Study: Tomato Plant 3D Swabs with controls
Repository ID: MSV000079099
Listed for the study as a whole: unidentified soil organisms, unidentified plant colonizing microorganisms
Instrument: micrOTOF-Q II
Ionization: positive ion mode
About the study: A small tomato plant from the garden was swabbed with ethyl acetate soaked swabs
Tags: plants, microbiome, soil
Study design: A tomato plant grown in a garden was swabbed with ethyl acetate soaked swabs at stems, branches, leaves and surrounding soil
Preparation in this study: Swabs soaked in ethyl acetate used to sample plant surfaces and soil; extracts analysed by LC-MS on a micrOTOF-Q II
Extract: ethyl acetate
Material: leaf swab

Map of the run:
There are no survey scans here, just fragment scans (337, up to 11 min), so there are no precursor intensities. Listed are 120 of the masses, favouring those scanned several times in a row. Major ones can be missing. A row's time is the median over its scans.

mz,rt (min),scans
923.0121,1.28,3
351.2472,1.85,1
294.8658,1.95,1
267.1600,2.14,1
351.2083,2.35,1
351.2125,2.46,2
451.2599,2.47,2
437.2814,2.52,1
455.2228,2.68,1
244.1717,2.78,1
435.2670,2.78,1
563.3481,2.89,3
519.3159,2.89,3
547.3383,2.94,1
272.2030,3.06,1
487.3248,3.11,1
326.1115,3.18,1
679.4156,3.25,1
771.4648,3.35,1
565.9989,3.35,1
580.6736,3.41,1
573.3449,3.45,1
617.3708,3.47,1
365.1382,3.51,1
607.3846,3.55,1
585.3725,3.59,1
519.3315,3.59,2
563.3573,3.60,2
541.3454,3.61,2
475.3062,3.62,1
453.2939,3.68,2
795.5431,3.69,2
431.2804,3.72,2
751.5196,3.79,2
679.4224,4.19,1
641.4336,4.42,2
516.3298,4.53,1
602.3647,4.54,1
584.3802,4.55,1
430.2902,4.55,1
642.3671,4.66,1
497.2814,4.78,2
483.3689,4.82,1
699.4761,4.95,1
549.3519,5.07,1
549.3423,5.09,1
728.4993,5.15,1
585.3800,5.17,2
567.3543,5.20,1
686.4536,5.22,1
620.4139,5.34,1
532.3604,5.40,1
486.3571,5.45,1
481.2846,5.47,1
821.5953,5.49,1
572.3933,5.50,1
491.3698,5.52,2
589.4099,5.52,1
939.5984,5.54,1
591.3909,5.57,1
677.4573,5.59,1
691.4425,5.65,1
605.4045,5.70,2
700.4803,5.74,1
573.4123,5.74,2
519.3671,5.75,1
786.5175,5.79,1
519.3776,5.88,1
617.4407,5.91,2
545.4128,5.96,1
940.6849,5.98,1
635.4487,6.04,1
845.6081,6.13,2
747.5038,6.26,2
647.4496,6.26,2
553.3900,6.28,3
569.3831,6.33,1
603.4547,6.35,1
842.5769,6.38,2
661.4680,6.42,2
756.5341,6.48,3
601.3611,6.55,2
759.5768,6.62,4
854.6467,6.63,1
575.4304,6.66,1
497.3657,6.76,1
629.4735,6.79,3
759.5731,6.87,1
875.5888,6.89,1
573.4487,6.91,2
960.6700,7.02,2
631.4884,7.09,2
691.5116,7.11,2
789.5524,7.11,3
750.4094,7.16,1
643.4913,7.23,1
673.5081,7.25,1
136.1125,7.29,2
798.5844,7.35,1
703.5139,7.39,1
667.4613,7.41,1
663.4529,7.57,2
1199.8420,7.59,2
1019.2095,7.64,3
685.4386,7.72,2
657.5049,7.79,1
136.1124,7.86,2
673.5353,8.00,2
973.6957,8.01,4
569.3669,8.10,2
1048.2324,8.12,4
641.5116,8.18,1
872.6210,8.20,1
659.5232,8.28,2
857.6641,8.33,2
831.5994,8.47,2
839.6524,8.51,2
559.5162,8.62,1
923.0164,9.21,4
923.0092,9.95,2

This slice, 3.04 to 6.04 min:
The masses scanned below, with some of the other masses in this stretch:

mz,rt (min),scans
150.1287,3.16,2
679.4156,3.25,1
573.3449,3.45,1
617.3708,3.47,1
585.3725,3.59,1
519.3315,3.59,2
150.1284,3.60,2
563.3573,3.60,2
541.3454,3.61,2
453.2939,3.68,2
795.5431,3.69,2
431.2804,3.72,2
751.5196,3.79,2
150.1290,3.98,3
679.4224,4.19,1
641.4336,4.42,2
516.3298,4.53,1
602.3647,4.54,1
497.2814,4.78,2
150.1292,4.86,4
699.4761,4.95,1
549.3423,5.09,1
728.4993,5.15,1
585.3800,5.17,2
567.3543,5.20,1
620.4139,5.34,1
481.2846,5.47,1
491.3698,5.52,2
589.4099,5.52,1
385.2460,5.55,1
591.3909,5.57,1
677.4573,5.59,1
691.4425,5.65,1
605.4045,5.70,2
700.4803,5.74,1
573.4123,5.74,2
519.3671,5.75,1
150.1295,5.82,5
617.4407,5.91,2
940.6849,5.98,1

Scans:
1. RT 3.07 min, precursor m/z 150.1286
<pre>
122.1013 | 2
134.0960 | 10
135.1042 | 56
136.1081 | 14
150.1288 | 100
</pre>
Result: Ion formula probably C10H16N+. Confidence 0.90.
Fragment ions:
  134.0960 C9H12N+ loss of CH4
  150.1288 C10H16N+ (precursor)

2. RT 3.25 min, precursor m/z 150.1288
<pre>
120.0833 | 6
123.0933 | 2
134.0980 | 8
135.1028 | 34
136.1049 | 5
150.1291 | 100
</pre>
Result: Ion formula probably C10H16N+.

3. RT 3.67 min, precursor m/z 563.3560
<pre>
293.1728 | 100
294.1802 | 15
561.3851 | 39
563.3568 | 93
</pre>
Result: Ion formula probably C30H52NaO8+. Confidence 0.54.

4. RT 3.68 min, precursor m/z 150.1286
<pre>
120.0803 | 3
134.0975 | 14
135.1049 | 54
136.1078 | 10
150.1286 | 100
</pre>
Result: Ion formula probably C10H16N+. Confidence 0.90.
Fragment ions:
  120.0803 C8H10N+ loss of C2H6
  134.0975 C9H12N+ loss of CH4
  150.1286 C10H16N+ (precursor)

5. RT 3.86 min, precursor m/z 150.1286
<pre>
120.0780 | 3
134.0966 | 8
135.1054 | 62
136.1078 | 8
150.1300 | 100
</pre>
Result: Ion formula probably C10H16N+. Confidence 0.90.
Fragment ions:
  134.0966 C9H12N+ loss of CH4
  150.1300 C10H16N+ (precursor)

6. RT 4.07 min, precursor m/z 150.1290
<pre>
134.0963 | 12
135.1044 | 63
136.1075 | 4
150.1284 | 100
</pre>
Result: Ion formula probably C10H16N+. Confidence 0.90.
Fragment ions:
  134.0963 C9H12N+ loss of CH4
  150.1284 C10H16N+ (precursor)

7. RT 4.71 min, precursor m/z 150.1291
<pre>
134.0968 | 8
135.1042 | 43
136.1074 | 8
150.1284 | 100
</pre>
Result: Ion formula probably C10H16N+. This scan alone may not settle the call. Confidence 0.63.
Fragment ions:
  134.0968 C9H12N+ loss of CH4
  150.1284 C10H16N+ (precursor)

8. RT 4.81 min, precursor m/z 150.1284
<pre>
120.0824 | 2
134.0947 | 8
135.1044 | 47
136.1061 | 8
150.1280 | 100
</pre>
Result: Ion formula probably C10H16N+. Confidence 0.90.
Fragment ions:
  120.0824 C8H10N+ loss of C2H6
  150.1280 C10H16N+ (precursor)

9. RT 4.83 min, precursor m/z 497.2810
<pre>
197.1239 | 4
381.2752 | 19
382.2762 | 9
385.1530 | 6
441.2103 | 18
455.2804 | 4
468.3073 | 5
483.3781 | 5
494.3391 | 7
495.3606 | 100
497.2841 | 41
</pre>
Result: Composition C28H43NaO4P+; not identified further. Another ion of the same compound would help confirm this. Much of the strong signal is not assigned to this ion.

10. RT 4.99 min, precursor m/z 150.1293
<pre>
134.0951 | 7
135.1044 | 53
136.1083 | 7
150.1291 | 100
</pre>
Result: Ion formula probably C10H16N+. Confidence 0.90.

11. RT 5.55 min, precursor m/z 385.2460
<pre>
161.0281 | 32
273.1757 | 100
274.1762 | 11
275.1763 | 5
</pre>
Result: Ion formula probably C19H37N4S2+. This scan alone may not settle the call.

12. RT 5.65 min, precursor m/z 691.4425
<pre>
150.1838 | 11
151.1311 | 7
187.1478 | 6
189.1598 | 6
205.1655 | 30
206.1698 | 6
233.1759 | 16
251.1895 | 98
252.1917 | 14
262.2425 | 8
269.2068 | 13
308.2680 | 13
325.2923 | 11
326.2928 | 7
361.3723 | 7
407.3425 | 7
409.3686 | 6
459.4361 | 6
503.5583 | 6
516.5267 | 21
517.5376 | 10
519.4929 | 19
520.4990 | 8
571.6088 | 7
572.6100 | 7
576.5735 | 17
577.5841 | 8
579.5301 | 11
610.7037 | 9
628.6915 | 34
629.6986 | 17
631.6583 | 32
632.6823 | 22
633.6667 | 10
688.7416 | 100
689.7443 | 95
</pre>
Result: Ion formula probably C37H64NaO10+. This scan alone may not settle the call. Much of the strong signal is not assigned to this ion.

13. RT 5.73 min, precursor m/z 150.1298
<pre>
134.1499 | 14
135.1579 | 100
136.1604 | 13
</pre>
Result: Ion formula probably C10H16N+. This scan alone may not settle the call.

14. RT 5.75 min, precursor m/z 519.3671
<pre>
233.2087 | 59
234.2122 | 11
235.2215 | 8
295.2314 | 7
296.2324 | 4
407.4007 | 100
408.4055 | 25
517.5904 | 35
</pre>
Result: Ion formula probably C29H52NaO6+. This scan alone may not settle the call.

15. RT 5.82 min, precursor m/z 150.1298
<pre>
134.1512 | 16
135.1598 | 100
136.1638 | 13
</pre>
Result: Ion formula probably C10H16N+. This scan alone may not settle the call.

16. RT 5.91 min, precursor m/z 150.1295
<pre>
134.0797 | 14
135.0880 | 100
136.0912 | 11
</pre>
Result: Ion formula probably C10H16N+. This scan alone may not settle the call.

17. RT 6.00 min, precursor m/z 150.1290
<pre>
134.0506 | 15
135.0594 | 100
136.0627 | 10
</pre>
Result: Ion formula probably C10H16N+. This scan alone may not settle the call.

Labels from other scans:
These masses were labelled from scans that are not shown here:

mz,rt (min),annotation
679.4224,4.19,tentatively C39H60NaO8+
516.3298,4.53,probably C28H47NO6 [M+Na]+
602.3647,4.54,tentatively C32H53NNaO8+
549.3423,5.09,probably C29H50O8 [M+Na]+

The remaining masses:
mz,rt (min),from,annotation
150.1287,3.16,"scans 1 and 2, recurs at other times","tentatively C10H16N+ (perhaps background, or a peak's tail)"
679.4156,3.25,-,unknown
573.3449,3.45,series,"likely a PEG-type polymer or detergent, in a series with steps of C2H4O"
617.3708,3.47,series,"likely a PEG-type polymer or detergent, in a series with steps of C2H4O"
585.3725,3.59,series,"likely a PEG-type polymer or detergent, in a series with steps of C2H4O"
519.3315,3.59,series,"likely a PEG-type polymer or detergent, in a series with steps of C2H4O"
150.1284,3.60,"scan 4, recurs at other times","tentatively C10H16N+ (perhaps background, or a peak's tail)"
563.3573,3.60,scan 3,"tentatively C30H52NaO8+, in a PEG-type series, so probably a contaminant"
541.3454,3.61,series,"likely a PEG-type polymer or detergent, in a series with steps of C2H4O"
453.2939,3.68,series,"likely a PEG-type polymer or detergent, in a series with steps of C2H4O"
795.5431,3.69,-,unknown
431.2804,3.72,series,"likely a PEG-type polymer or detergent, in a series with steps of C2H4O"
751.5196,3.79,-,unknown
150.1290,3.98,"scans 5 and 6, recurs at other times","tentatively C10H16N+ (perhaps background, or a peak's tail)"
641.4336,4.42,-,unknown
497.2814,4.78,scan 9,probably C28H43NaO4P+ (the spectrum may be mixed)
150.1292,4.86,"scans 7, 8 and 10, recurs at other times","tentatively C10H16N+ (perhaps background, or a peak's tail)"
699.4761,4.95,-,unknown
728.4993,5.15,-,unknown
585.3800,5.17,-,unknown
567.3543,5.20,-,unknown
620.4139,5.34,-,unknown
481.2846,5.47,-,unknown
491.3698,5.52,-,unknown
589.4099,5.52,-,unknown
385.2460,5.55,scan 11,tentatively C19H37N4S2+
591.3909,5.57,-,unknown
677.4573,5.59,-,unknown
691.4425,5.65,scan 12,tentatively C37H64NaO10+ (the spectrum may be mixed)
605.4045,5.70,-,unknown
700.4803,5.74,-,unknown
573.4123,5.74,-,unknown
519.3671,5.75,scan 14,tentatively C29H52NaO6+
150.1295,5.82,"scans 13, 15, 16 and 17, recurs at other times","tentatively C10H16N+ (perhaps background, or a peak's tail)"
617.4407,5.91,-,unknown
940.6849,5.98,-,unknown